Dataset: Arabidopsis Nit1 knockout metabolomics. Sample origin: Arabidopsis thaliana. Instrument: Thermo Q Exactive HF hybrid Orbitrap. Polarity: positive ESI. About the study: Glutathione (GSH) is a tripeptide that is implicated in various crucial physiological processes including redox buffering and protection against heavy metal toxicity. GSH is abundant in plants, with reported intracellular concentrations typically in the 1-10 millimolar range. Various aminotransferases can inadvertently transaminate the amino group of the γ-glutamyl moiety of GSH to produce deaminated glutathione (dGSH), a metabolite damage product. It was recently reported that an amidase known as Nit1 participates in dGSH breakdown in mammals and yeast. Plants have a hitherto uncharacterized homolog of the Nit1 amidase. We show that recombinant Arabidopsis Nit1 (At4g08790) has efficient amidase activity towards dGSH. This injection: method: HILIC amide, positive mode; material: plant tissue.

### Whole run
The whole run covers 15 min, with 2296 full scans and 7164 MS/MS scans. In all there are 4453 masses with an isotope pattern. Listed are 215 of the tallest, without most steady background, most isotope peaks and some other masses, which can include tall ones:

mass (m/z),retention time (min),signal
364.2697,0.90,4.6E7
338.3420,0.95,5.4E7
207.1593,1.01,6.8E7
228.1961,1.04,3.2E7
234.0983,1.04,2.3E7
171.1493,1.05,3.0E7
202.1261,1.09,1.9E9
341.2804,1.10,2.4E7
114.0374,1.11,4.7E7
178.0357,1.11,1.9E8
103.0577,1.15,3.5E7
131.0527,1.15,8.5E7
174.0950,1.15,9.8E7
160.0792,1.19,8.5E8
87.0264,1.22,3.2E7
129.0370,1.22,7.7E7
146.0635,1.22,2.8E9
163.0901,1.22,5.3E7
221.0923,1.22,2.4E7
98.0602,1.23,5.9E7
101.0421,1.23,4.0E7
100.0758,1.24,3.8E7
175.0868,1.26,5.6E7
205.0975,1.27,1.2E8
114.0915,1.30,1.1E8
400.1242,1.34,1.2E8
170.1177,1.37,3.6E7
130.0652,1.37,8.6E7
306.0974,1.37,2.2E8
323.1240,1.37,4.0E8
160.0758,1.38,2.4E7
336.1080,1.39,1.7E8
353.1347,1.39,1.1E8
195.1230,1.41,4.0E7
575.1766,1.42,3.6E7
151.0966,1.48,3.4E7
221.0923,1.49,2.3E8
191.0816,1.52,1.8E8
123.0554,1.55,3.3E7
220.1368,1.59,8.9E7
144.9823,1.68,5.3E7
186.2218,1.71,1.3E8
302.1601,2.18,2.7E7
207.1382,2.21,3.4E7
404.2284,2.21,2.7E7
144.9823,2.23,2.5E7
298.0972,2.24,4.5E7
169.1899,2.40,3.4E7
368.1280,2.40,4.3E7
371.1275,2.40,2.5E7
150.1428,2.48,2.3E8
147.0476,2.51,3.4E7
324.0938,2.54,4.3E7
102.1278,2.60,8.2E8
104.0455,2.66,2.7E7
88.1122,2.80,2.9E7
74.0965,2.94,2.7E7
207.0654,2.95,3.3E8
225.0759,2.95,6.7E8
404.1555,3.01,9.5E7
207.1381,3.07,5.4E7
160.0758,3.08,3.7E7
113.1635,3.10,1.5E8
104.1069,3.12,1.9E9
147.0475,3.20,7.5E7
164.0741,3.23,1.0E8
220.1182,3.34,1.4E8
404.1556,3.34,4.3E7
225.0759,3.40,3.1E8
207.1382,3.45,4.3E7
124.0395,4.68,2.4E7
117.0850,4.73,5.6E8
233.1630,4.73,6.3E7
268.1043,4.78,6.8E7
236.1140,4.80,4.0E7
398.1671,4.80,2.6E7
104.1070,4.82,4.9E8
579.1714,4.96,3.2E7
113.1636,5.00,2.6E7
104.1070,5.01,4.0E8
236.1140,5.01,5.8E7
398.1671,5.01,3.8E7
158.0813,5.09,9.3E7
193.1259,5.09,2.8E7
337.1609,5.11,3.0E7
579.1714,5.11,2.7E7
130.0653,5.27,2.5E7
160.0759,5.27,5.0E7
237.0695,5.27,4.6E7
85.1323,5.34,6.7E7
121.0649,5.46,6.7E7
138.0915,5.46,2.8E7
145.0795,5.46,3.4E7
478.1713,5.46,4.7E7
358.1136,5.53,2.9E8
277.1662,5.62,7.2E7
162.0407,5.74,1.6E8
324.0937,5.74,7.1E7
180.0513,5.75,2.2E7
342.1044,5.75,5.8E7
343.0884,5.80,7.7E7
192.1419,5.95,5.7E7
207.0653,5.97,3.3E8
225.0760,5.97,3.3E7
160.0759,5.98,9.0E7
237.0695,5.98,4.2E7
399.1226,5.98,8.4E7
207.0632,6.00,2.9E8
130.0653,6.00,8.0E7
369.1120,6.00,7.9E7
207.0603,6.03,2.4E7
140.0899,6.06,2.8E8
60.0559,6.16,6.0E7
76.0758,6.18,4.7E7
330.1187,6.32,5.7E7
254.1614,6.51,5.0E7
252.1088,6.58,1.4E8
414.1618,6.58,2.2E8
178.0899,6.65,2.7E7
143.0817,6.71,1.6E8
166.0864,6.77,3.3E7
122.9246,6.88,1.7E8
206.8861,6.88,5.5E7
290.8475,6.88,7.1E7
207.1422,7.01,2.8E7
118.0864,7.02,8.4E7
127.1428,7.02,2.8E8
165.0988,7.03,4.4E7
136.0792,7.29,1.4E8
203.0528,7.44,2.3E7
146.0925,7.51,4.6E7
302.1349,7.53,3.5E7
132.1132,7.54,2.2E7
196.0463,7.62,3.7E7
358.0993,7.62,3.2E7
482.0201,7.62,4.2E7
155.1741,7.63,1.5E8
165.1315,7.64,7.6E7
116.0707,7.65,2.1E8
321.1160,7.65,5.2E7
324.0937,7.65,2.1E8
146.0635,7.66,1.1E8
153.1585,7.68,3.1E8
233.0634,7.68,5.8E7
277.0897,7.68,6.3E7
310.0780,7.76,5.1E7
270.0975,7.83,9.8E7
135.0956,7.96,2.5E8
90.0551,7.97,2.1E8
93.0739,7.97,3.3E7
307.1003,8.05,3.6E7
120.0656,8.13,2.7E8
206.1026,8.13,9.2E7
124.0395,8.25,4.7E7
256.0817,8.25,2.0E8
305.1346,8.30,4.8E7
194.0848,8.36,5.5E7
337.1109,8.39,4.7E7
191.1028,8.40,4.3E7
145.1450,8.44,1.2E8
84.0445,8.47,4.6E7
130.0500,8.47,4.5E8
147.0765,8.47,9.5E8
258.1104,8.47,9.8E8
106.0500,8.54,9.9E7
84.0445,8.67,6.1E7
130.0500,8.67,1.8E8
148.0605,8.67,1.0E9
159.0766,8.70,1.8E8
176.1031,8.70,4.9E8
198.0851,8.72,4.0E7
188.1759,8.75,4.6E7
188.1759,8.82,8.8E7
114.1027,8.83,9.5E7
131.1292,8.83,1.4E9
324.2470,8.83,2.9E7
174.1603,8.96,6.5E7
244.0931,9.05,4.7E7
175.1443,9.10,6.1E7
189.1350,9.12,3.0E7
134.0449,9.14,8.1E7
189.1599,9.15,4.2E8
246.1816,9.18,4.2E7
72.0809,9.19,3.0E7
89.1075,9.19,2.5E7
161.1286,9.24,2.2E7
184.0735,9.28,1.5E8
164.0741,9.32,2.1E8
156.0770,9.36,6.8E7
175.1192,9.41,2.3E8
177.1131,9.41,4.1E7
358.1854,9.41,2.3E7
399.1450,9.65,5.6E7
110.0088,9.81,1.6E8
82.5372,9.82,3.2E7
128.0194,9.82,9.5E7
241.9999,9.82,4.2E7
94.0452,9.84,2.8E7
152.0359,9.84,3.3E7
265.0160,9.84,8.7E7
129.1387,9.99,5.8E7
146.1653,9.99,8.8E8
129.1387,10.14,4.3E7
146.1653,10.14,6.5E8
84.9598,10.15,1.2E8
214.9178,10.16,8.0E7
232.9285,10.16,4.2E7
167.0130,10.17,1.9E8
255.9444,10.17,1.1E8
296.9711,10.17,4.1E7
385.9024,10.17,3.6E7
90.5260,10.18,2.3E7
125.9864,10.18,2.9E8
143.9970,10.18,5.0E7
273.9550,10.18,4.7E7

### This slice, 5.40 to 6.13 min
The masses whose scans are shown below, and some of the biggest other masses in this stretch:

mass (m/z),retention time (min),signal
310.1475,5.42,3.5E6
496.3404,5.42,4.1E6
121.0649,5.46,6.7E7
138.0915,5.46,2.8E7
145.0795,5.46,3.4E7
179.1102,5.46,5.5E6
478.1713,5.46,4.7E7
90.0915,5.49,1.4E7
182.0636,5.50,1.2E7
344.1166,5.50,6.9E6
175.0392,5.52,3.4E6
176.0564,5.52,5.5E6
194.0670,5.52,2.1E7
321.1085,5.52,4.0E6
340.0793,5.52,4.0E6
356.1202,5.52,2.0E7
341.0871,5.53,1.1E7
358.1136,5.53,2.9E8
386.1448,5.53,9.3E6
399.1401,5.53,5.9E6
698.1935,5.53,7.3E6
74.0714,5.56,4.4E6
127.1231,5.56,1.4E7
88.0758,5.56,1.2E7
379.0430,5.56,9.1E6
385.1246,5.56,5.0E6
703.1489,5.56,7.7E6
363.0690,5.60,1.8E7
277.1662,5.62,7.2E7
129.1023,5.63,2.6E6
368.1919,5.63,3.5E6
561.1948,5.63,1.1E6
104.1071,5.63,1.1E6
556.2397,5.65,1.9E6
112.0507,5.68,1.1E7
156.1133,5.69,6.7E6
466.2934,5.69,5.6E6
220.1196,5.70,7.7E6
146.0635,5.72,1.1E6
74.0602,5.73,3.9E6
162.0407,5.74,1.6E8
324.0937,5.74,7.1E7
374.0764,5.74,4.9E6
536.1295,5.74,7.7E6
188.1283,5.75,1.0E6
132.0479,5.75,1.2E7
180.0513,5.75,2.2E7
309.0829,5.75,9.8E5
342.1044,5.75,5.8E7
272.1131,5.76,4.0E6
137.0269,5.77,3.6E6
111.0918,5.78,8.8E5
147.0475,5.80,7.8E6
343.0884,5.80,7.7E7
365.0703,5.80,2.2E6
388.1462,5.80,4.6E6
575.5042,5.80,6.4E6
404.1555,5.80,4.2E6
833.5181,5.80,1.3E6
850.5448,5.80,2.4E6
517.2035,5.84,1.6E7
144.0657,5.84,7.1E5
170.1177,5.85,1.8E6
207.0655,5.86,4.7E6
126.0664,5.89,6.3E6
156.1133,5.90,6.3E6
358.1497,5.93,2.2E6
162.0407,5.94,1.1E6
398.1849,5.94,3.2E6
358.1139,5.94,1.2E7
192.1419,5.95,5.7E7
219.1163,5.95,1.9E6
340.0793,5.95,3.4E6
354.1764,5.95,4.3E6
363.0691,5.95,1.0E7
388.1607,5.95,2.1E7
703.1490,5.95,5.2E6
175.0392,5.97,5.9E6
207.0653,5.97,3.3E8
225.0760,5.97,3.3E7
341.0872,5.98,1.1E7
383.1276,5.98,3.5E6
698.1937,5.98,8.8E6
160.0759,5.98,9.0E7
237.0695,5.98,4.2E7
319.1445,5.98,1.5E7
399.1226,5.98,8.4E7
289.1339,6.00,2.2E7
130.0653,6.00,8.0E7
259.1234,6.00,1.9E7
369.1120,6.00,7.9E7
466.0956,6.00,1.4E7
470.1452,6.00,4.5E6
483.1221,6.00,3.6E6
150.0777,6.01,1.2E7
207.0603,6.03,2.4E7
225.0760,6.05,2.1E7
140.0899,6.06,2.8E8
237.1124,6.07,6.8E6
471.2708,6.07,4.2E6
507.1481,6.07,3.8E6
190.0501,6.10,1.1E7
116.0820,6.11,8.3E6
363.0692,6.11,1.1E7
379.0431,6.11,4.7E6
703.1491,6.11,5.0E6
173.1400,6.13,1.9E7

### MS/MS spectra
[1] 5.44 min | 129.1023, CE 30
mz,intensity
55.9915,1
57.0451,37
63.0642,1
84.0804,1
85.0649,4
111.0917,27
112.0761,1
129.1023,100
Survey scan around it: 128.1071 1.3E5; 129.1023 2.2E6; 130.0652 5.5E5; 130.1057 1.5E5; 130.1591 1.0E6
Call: Fragments: 111.0917 C6H11N2+, 85.0649 C5H9O+, 57.0451 C2H5N2+. The ion is C6H13N2O+. Estimated probability 0.99.

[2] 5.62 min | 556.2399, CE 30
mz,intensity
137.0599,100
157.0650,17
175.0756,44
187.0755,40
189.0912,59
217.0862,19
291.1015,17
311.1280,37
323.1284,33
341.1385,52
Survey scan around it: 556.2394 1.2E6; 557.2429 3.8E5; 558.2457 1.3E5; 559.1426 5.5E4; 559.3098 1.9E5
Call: Fragments: 189.0912 C12H13O2+, 137.0599 C8H9O2+. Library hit: c1(OC2OC(CO)C(O)C(O)C2O)ccc(C2OCC(C(O)c3ccc(O)c(OC)c3)C2CO)cc1OC; C26H34O12; [M+NH4]+. Isomers are not excluded. (Lignans, neolignans and related compounds / Lignan glycosides)

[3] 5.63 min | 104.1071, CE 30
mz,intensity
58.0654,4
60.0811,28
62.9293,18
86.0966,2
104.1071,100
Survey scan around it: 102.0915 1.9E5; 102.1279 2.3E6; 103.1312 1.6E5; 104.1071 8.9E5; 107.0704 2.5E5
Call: Fragments: 86.0966 C5H12N+, 60.0811 C3H10N+, 58.0654 C3H8N+. [M]+ of C5H14NO; probably Choline, C[N+](C)(C)CCO or a near isomer. Estimated probability 0.83. Class: Organonitrogen compounds.
Structure candidates for C5H14NO [M]+, most likely first:
46% Choline, C[N+](C)(C)CCO
54% something else

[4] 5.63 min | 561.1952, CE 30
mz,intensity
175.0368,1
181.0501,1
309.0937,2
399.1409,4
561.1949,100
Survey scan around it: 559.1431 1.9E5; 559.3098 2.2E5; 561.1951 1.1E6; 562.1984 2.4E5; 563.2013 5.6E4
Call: Appears at about the same time as scan 2, and the two masses fit one molecule, C26H34O12, as [M+NH4]+ there and [M+Na]+ here. So this ion is probably C26H34NaO12+.

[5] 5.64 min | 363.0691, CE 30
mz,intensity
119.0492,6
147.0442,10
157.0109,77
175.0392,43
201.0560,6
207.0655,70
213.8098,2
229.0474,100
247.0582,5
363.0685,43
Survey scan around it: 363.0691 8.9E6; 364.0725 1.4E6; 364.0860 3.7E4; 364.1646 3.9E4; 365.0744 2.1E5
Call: Assigned ions: 229.0474 C11H10NaO4+, 207.0655 C11H11O4+, 175.0392 C10H7O3+, 157.0109 C4H6NaO5+, 147.0442 C9H7O2+, 119.0492 C8H7O+. Likely Sinapoyl malate, COc1cc(C=CC(=O)OC(CC(=O)O)C(=O)O)cc(OC)c1O (C15H16O9, [M+Na]+). Estimated probability 0.83. Class: Cinnamic acids and derivatives.
Structure candidates for C15H16O9 [M+Na]+, most likely first:
83% Sinapoyl malate, COc1cc(C=CC(=O)OC(CC(=O)O)C(=O)O)cc(OC)c1O
17% something else

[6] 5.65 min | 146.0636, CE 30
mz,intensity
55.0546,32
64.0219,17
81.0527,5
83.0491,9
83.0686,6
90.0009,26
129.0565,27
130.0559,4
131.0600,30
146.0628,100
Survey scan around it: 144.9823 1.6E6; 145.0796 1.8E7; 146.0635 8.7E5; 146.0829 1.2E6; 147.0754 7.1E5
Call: Tentative composition C6H12NOS+. Estimated probability 0.76. The spectrum may be mixed.

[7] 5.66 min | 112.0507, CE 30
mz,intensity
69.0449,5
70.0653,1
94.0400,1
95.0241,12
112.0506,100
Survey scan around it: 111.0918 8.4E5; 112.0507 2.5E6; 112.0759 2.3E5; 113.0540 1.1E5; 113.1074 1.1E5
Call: Peaks explained: 95.0241 C4H3N2O+, 94.0400 C4H4N3+, 69.0449 C3H5N2+. Likely Cytosine, N=c1ccnc(O)[nH]1 (C4H5N3O, [M+H]+). Estimated probability 0.89. Class: Diazines.
Structure candidates for C4H5N3O [M+H]+, most likely first:
89% Cytosine, N=c1ccnc(O)[nH]1
11% something else

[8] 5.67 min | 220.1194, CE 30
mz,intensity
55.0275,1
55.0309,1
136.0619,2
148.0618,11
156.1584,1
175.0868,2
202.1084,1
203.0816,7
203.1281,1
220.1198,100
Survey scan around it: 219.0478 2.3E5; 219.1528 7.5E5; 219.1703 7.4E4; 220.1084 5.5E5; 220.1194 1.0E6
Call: Assigned ions: 202.1084 C10H12N5+, 148.0618 C6H6N5+, 136.0619 C5H6N5+. Likely Zeatin, CC(=CCNc1nc[nH]c2ncnc1-2)CO (C10H13N5O, [M+H]+). Estimated probability 0.82. Class: Imidazopyrimidines.
Structure candidates for C10H13N5O [M+H]+, most likely first:
82% Zeatin, CC(=CCNc1nc[nH]c2ncnc1-2)CO
5% 3-ethyl-1-(7H-purin-6-yl)azetidin-3-ol, CCC1(O)CN(c2ncnc3nc[nH]c23)C1
13% something else

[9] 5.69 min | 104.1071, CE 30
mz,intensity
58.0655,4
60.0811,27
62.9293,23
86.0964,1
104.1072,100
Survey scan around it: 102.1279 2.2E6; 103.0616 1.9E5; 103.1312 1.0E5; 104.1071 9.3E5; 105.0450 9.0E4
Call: Fragment formulas: 86.0964 C5H12N+, 60.0811 C3H10N+, 58.0655 C3H8N+. [M]+ of C5H14NO; probably Choline, C[N+](C)(C)CCO or a near isomer. Estimated probability 0.83. Class: Organonitrogen compounds.
Structure candidates for C5H14NO [M]+, most likely first:
46% Choline, C[N+](C)(C)CCO
54% something else

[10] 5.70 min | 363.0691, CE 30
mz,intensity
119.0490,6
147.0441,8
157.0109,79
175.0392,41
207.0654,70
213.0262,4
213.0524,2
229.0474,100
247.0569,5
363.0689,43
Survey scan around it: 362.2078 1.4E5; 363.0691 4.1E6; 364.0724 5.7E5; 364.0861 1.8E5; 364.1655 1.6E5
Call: Assigned ions: 229.0474 C11H10NaO4+, 157.0109 C4H6NaO5+. Likely Sinapoyl malate, COc1cc(C=CC(=O)OC(CC(=O)O)C(=O)O)cc(OC)c1O (C15H16O9, [M+Na]+). Estimated probability 0.83. Class: Cinnamic acids and derivatives.
Structure candidates for C15H16O9 [M+Na]+, most likely first:
83% Sinapoyl malate, COc1cc(C=CC(=O)OC(CC(=O)O)C(=O)O)cc(OC)c1O
17% something else

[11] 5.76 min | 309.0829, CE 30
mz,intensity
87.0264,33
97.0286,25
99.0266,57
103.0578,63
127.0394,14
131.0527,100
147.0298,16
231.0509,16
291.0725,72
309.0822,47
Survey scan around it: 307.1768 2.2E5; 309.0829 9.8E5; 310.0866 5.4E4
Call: Candidate ion formulas, none certain: C12H21O5S2+, score 0.46; C15H18ClN2OS+, score 0.10. Losses from the precursor: H2O to 291.0725, C6H10O5 to 147.0298. Small ions: 127.0394 C6H7O3+, 97.0286 C5H5O2+.

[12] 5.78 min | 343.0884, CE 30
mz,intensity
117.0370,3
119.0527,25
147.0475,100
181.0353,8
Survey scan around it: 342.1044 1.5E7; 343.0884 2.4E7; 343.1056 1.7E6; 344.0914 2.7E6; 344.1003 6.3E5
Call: Candidate ion formulas, none certain: C12H23O7S2+, score 0.60. If right, neutral C12H22O7S2, [M+H]+. If C12H23O7S2+: assigned product ions: 147.0475 C6H11O2S+, 119.0527 C5H11OS+.

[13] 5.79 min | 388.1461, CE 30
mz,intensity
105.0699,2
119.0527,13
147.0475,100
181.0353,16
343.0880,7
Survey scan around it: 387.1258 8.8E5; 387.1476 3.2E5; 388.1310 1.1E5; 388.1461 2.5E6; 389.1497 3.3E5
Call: Candidate ion formulas, none certain: C14H30NO7S2+, score 0.48.

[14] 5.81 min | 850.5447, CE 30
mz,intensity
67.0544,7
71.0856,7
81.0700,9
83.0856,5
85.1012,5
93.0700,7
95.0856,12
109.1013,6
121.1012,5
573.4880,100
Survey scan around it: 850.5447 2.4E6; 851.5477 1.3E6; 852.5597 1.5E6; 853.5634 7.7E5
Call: Fragment formulas: 573.4880 C37H65O4+, 95.0856 C7H11+, 93.0700 C7H9+, 81.0700 C6H9+, 71.0856 C5H11+, 67.0544 C5H7+. phosphatidylinositol; PI 34:3; C43H77O13P; [M+NH4]+. Sum composition; the individual chains are not resolved.

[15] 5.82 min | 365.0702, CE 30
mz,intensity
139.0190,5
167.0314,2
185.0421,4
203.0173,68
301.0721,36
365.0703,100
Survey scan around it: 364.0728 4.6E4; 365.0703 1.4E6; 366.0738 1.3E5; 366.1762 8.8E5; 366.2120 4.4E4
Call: Candidate ion formulas, none certain: C12H22NaO7S2+, score 0.24. Losses from the precursor: C6H10O5 to 203.0173.

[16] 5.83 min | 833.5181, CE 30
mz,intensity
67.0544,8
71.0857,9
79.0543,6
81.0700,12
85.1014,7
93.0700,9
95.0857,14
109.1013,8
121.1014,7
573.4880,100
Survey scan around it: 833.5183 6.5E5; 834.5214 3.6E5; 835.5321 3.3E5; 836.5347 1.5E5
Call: Elutes with scan 14, and the two masses fit one molecule, C43H77O13P, as [M+NH4]+ there and [M+H]+ here. Assigned product ions: 573.4880 C37H65O4+, 95.0857 C7H11+. A weak lead: PI 34:3, C43H77O13P, [M+H]+. Estimated probability 0.52.

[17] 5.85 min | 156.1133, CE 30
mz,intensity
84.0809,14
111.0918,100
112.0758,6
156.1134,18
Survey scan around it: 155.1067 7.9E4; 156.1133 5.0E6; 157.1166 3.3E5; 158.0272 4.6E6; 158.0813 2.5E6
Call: Peaks explained: 112.0758 C6H10NO+, 111.0918 C6H11N2+, 84.0809 C5H10N+. C7H14N3O+; most likely C7H13N3O as [M+H]+. No structure assigned. Estimated probability 0.71. Class: Carboxylic acids and derivatives.

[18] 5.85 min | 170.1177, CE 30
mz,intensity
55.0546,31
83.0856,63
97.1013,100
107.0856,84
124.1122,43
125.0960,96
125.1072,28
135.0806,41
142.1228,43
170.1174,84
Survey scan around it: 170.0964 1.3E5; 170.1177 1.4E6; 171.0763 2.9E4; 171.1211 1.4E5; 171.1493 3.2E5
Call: Fragment formulas: 142.1228 C8H16NO+, 125.0960 C8H13O+, 124.1122 C8H14N+, 107.0856 C8H11+, 97.1013 C7H13+, 83.0856 C6H11+. The ion is C9H16NO2+. Estimated probability 1.00.

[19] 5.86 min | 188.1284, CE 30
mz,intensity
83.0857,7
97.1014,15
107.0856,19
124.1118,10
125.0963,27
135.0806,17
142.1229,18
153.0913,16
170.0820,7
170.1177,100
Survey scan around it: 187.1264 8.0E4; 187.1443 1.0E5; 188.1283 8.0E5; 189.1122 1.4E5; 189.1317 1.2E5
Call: Fragment formulas: 170.1177 C9H16NO2+, 125.0963 C8H13O+, 107.0856 C8H11+. C9H18NO3+; most likely C9H17NO3 as [M+H]+. No structure assigned. Estimated probability 0.98. Class: Fatty Acyls.
Structure candidates for C9H17NO3 [M+H]+, most likely first:
35% 9-amino-9-oxononanoic acid, NC(=O)CCCCCCCC(=O)O
7% 8-amino-7-oxononanoic acid, CC(N)C(=O)CCCCCC(=O)O
5% 8-amino-2-methyl-8-oxooctanoic acid, CC(CCCCCC(N)=O)C(=O)O
53% something else

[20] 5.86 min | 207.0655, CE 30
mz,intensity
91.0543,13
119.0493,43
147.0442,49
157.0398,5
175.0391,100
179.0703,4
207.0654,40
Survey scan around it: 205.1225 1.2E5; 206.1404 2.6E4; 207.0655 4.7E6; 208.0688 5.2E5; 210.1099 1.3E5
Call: Peaks explained: 175.0391 C10H7O3+, 147.0442 C9H7O2+, 119.0493 C8H7O+, 91.0543 C7H7+. The ion is C11H11O4+. Estimated probability 1.00. Class: Cinnamic acids and derivatives. May be an in-source fragment.

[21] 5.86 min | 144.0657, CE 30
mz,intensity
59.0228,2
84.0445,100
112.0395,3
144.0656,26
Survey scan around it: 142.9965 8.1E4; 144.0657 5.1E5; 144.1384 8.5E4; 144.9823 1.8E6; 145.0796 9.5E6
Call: C6H10NO3+; most likely C6H9NO3 as [M+H]+. No structure assigned. Estimated probability 0.73.
Structure candidates for C6H9NO3 [M+H]+, most likely first:
12% Methyl L-pyroglutamate, COC(=O)C1CCC(O)=N1
88% something else

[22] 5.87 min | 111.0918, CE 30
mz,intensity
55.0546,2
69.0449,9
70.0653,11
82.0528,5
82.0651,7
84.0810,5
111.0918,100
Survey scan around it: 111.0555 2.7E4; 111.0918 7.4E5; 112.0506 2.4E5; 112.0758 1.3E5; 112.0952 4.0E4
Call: Fragment formulas: 84.0810 C5H10N+, 82.0651 C5H8N+, 70.0653 C4H8N+, 69.0449 C3H5N2+. The ion is C6H11N2+. Estimated probability 1.00.

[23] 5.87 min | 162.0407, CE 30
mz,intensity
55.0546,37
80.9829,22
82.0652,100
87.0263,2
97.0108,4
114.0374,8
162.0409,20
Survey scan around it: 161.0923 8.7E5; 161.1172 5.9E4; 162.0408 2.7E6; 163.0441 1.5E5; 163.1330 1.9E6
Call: Assigned product ions: 82.0652 C5H8N+, 55.0546 C4H7+. The ion is C6H12NS2+. Estimated probability 0.99.

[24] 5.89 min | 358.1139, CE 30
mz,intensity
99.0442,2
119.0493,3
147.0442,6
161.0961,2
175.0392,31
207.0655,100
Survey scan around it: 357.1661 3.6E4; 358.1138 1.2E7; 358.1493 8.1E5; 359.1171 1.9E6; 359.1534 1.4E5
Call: Peaks explained: 207.0655 C11H11O4+, 175.0392 C10H7O3+. The ion is C15H20NO9+. Estimated probability 0.99. Class: Cinnamic acids and derivatives.

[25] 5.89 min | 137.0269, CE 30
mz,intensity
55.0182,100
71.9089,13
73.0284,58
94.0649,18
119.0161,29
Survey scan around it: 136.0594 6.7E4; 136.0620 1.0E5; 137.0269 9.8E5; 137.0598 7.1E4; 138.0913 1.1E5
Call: Peaks explained: 119.0161 C4H7O2S+, 73.0284 C3H5O2+, 55.0182 C3H3O+. C4H9O3S+; most likely C4H8O3S as [M+H]+. No structure assigned. Estimated probability 0.88.
Structure candidates for C4H8O3S [M+H]+, most likely first:
27% 3-methylsulfinylpropanoic acid, C[S+]([O-])CCC(=O)O
73% something else

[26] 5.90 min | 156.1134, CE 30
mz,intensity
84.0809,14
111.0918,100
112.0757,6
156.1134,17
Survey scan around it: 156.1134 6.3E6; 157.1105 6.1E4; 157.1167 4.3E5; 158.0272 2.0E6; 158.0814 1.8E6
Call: Peaks explained: 112.0757 C6H10NO+, 111.0918 C6H11N2+, 84.0809 C5H10N+. C7H14N3O+; most likely C7H13N3O as [M+H]+. No structure assigned. Estimated probability 0.71. Class: Carboxylic acids and derivatives.

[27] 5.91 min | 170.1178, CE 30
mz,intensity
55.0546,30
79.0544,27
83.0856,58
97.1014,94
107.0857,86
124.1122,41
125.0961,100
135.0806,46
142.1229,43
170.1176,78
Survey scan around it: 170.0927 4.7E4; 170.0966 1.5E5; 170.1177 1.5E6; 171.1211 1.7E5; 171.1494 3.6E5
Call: Peaks explained: 125.0961 C8H13O+, 107.0857 C8H11+, 97.1014 C7H13+, 83.0856 C6H11+. The ion is C9H16NO2+. Estimated probability 1.00.

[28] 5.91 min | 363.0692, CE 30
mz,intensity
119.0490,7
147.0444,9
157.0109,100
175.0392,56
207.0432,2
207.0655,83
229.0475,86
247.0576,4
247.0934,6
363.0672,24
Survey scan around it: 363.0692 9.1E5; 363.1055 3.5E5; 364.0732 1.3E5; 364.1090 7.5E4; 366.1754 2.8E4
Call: Assigned ions: 229.0475 C11H10NaO4+, 207.0655 C11H11O4+, 175.0392 C10H7O3+, 157.0109 C4H6NaO5+, 147.0444 C9H7O2+, 119.0490 C8H7O+. The ion is C15H16NaO9+. Estimated probability 0.99. Class: Cinnamic acids and derivatives.

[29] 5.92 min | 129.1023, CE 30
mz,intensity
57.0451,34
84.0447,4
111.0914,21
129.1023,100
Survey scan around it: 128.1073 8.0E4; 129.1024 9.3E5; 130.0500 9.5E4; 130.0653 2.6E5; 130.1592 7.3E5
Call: Fragments: 111.0914 C6H11N2+, 84.0447 C4H6NO+, 57.0451 C2H5N2+. The ion is C6H13N2O+. Estimated probability 0.99.

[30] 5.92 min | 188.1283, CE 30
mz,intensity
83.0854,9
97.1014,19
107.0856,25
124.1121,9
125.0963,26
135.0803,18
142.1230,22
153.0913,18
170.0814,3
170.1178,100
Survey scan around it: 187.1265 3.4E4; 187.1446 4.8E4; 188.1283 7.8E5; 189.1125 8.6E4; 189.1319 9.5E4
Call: Assigned product ions: 170.1178 C9H16NO2+, 142.1230 C8H16NO+, 125.0963 C8H13O+, 107.0856 C8H11+. Level 3: related to the [M+H]+ ion of Azelaic acid, O=C(O)CCCCCCCC(=O)O, with +HN -O (-0.9840 Da). That gives C9H17NO3 ([M+H]+). Reads as O replaced by NH (such as acid to amide). Treat the relationship as a lead only.

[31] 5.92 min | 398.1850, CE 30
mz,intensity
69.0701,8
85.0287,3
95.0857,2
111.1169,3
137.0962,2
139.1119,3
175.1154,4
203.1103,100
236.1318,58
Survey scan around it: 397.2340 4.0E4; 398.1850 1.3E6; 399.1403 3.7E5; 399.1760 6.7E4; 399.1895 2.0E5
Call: Fragment formulas: 236.1318 C10H22NO3S+, 203.1103 C10H19O2S+, 69.0701 C5H9+. C16H32NO8S+; most likely C16H31NO8S as [M+H]+. No structure assigned. Estimated probability 0.83.

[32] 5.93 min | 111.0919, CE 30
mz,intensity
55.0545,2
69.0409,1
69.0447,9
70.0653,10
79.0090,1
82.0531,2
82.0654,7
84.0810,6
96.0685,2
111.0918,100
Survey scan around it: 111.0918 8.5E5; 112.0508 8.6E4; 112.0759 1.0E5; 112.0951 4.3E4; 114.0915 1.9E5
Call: Fragment formulas: 84.0810 C5H10N+, 82.0654 C5H8N+, 70.0653 C4H8N+, 69.0447 C3H5N2+, 55.0545 C4H7+. The ion is C6H11N2+. Estimated probability 1.00.

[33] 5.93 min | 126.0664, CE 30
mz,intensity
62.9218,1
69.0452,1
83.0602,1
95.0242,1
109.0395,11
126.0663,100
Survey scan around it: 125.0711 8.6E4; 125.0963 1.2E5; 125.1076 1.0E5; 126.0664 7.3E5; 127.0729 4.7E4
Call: Assigned product ions: 109.0395 C5H5N2O+, 95.0242 C4H3N2O+. The ion is C5H8N3O+. Estimated probability 1.00. Class: Diazines.

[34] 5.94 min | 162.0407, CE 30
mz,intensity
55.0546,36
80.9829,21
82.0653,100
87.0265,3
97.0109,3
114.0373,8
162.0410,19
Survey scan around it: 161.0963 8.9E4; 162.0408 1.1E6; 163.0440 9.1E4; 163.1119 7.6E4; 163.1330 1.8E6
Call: Fragment formulas: 82.0653 C5H8N+, 80.9829 CH5S2+, 55.0546 C4H7+. The ion is C6H12NS2+. Estimated probability 0.99.

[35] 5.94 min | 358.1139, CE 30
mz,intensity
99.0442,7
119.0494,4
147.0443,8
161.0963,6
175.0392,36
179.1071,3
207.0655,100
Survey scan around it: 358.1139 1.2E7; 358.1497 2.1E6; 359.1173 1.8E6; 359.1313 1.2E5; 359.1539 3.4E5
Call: Fragment formulas: 207.0655 C11H11O4+, 175.0392 C10H7O3+. The ion is C15H20NO9+. Estimated probability 0.99. Class: Cinnamic acids and derivatives.

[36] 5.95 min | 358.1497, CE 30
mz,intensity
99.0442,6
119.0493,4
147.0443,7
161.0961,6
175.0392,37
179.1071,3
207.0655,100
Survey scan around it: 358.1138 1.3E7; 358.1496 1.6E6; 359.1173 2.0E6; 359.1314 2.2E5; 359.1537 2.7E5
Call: Assigned product ions: 207.0655 C11H11O4+, 175.0392 C10H7O3+, 147.0443 C9H7O2+. C16H24NO8+; most likely C16H20O8 as [M+NH4]+. No structure assigned. Estimated probability 0.98. Class: Cinnamic acids and derivatives.

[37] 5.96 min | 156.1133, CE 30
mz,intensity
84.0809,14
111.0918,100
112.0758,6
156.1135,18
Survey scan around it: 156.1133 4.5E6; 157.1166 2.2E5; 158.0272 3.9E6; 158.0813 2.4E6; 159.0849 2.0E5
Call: Peaks explained: 111.0918 C6H11N2+, 84.0809 C5H10N+. C7H14N3O+; most likely C7H13N3O as [M+H]+. No structure assigned. Estimated probability 0.71. Class: Carboxylic acids and derivatives.

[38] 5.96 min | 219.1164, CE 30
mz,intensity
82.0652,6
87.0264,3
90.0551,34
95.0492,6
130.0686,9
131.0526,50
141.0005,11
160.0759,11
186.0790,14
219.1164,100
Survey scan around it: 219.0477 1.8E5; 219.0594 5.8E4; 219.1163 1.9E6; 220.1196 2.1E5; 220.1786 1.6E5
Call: Fragment formulas: 131.0526 C6H11OS+, 130.0686 C6H12NS+, 90.0551 C3H8NO2+. C9H19N2O2S+; most likely C9H18N2O2S as [M+H]+. No structure assigned. Estimated probability 0.89. Class: Carboxylic acids and derivatives.

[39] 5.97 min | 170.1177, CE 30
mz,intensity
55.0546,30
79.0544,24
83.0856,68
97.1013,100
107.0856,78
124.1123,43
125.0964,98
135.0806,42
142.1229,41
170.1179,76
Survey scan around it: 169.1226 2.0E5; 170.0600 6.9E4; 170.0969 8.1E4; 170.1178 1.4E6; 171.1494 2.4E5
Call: Fragments: 135.0806 C9H11O+, 125.0964 C8H13O+, 124.1123 C8H14N+, 107.0856 C8H11+, 97.1013 C7H13+, 83.0856 C6H11+. The ion is C9H16NO2+. Estimated probability 1.00.

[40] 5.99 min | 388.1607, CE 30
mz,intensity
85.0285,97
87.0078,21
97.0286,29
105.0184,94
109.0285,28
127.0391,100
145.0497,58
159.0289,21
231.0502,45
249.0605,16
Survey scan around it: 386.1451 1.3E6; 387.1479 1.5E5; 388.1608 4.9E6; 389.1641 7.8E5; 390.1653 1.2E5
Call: Fragment formulas: 127.0391 C6H7O3+, 105.0184 C3H5O4+, 85.0285 C4H5O2+. C17H26NO9+; most likely C17H22O9 as [M+NH4]+. No structure assigned. Estimated probability 0.99. Class: Organooxygen compounds.
Structure candidates for C17H22O9 [M+NH4]+, most likely first:
15% O=C(O)CC(=O)OCC1OC(OCCc2ccccc2)C(O)C(O)C1O (in silico)
85% something else

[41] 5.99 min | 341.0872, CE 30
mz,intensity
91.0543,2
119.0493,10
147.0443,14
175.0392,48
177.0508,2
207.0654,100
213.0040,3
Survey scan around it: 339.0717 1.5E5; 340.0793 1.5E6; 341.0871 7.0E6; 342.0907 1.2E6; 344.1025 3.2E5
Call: Comes out with scan 28, and together they fit one molecule, C15H16O9, as [M+Na]+ there and [M+H]+ here. Fragments: 207.0654 C11H11O4+, 175.0392 C10H7O3+, 147.0443 C9H7O2+. C15H16O9, [M+H]+: Sinapoyl malate or an isomer (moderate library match). COc1cc(C=CC(=O)OC(CC(=O)O)C(=O)O)cc(OC)c1O. Belongs to Phenylpropanoids and polyketides > Cinnamic acids and derivatives.

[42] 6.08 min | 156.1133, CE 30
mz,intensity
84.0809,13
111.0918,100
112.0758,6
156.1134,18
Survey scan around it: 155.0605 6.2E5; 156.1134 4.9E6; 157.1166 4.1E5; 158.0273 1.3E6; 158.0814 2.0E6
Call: Fragments: 112.0758 C6H10NO+, 111.0918 C6H11N2+, 84.0809 C5H10N+. The ion is C7H14N3O+. Estimated probability 0.98. Class: Carboxylic acids and derivatives.

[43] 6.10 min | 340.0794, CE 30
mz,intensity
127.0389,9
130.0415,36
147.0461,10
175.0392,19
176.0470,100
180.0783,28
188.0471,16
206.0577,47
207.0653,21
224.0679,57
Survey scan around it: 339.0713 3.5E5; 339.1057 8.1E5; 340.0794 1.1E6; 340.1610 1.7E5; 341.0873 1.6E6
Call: Candidate ion formulas, none certain: C11H19NO9P+, score 0.61; C16H15NNaO6+, score 0.32. If right, neutral C11H18NO9P, [M+H]+. If C11H19NO9P+: assigned ions: 224.0679 C7H15NO5P+, 206.0577 C7H13NO4P+, 180.0783 C6H15NO3P+, 176.0470 C6H11NO3P+.

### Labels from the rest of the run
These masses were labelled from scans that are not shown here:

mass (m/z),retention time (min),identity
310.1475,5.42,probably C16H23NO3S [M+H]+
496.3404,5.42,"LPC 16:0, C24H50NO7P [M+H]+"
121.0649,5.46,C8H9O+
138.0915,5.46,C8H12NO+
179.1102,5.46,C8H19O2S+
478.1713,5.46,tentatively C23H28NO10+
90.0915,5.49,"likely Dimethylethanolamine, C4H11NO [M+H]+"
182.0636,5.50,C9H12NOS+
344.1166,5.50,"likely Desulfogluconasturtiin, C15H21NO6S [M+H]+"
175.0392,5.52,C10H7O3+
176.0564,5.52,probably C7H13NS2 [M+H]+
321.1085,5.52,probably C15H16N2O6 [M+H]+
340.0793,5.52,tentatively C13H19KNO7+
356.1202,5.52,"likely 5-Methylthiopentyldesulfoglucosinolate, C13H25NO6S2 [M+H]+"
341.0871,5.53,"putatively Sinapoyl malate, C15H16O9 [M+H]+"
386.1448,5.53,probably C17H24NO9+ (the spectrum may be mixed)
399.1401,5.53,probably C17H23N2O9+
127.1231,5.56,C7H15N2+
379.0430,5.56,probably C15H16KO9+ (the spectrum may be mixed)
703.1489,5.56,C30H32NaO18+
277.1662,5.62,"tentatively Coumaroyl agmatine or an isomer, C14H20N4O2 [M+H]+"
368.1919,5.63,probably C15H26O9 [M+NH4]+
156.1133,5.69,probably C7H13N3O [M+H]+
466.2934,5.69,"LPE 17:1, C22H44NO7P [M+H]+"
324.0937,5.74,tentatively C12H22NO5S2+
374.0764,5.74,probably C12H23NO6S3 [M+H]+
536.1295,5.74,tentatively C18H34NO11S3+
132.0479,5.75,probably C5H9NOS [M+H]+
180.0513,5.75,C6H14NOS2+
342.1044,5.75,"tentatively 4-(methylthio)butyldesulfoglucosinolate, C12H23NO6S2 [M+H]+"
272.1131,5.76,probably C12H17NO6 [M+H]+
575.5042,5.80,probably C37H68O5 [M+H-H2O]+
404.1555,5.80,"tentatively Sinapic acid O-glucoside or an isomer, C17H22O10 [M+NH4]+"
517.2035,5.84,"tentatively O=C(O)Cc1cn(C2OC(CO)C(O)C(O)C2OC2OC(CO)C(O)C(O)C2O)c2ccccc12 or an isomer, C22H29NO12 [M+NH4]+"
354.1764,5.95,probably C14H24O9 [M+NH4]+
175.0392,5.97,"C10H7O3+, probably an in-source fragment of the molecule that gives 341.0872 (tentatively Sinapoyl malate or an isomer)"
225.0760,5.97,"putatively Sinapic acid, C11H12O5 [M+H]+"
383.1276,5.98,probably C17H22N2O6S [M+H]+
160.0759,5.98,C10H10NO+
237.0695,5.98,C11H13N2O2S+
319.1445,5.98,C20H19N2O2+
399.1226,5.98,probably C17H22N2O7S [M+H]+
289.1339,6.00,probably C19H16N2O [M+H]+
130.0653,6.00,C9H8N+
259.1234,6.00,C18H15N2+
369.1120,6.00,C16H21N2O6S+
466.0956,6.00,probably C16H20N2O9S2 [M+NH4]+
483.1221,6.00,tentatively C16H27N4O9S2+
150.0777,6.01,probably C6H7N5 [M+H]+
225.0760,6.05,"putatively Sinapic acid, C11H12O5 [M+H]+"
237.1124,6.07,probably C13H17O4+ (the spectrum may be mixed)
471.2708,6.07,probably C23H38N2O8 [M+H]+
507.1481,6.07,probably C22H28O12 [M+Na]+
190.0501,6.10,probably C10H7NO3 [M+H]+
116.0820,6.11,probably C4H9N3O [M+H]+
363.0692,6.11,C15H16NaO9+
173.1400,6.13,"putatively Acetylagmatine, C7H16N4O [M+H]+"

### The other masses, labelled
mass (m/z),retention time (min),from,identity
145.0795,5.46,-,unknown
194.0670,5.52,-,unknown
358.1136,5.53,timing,probably [M+NH4]+ of the molecule that gives 341.0871 (putatively Sinapoyl malate)
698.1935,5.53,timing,probably [2M+NH4]+ of the molecule that gives 341.0871 (putatively Sinapoyl malate)
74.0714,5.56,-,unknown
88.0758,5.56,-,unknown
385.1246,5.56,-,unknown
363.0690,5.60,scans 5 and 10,"likely Sinapoyl malate, C15H16O9 [M+Na]+"
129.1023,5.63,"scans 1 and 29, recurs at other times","C6H13N2O+ (perhaps background, or a peak's tail)"
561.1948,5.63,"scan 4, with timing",probably [M+Na]+ of the molecule that gives 556.2397 (C26H34O12)
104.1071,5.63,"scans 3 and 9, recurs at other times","likely Choline or an isomer, C5H14NO [M]+ (perhaps background, or a peak's tail)"
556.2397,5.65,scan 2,"putatively COc1cc(C(O)C2COC(c3ccc(OC4OC(CO)C(O)C(O)C4O)c(OC)c3)C2CO)ccc1O or an isomer, C26H34O12 [M+NH4]+"
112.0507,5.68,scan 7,"likely Cytosine, C4H5N3O [M+H]+"
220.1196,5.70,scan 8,"likely Zeatin, C10H13N5O [M+H]+"
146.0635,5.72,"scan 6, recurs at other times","tentatively C6H12NOS+ (the spectrum may be mixed) (perhaps background, or a peak's tail)"
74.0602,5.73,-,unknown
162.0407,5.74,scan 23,C6H12NS2+
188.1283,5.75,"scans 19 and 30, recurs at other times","probably C9H17NO3 [M+H]+ (perhaps background, or a peak's tail)"
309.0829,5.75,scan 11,unknown
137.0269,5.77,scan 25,probably C4H8O3S [M+H]+
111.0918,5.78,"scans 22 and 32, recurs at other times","C6H11N2+ (perhaps background, or a peak's tail)"
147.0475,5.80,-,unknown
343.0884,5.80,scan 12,unknown
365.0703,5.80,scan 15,unknown
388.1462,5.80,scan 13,unknown
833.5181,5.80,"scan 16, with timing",probably [M+H]+ of the molecule that gives 850.5448 (PI 34:3)
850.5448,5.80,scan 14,"PI 34:3, C43H77O13P [M+NH4]+"
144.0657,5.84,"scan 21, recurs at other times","probably C6H9NO3 [M+H]+ (perhaps background, or a peak's tail)"
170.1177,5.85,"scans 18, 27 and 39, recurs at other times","C9H16NO2+ (perhaps background, or a peak's tail)"
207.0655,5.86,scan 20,C11H11O4+
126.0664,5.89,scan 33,C5H8N3O+
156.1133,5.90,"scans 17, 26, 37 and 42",probably C7H13N3O [M+H]+
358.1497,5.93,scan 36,probably C16H20O8 [M+NH4]+
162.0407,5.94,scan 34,C6H12NS2+
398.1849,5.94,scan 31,probably C16H31NO8S [M+H]+
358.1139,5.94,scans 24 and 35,C15H20NO9+
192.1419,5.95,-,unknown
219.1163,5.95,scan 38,probably C9H18N2O2S [M+H]+
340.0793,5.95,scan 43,unknown
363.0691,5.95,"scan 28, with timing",probably [M+Na]+ of the molecule that gives 341.0872 (tentatively Sinapoyl malate or an isomer)
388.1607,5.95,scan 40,probably C17H22O9 [M+NH4]+
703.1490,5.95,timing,probably [2M+Na]+ of the molecule that gives 341.0872 (tentatively Sinapoyl malate or an isomer)
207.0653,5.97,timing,probably [M+H-H2O]+ of the molecule that gives 225.0760 (putatively Sinapic acid)
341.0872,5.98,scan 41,"tentatively Sinapoyl malate or an isomer, C15H16O9 [M+H]+"
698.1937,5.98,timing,probably [2M+NH4]+ of the molecule that gives 341.0872 (tentatively Sinapoyl malate or an isomer)
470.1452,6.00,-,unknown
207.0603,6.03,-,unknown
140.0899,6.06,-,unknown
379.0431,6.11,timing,probably [M+K]+ of the molecule that gives 363.0692 (C15H16O9)
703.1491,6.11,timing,probably [2M+Na]+ of the molecule that gives 363.0692 (C15H16O9)

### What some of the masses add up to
- At 5.53 min, 3 masses probably come from one molecule, putatively Sinapoyl malate (C15H16O9): 341.0871 [M+H]+, 358.1136 [M+NH4]+ and 698.1935 [2M+NH4]+.
- At 5.65 min, 2 masses probably come from one molecule, putatively COc1cc(C(O)C2COC(c3ccc(OC4OC(CO)C(O)C(O)C4O)c(OC)c3)C2CO)ccc1O or an isomer (C26H34O12): 556.2397 [M+NH4]+ and 561.1948 [M+Na]+.
- At 5.80 min, 2 masses probably come from one molecule, PI 34:3 (C43H77O13P): 850.5448 [M+NH4]+ and 833.5181 [M+H]+.
- At 5.97 min, 2 masses probably come from one molecule, putatively Sinapic acid (C11H12O5): 225.0760 [M+H]+ and 207.0653 [M+H-H2O]+.
- At 5.98 min, 5 masses probably come from one molecule, tentatively Sinapoyl malate or an isomer (C15H16O9): 341.0872 [M+H]+, 363.0691 [M+Na]+, 703.1490 [2M+Na]+, 698.1937 [2M+NH4]+ and 175.0392 fragment.
- At 6.11 min, 3 masses probably come from one molecule, C15H16O9: 363.0692 [M+Na]+, 379.0431 [M+K]+ and 703.1491 [2M+Na]+.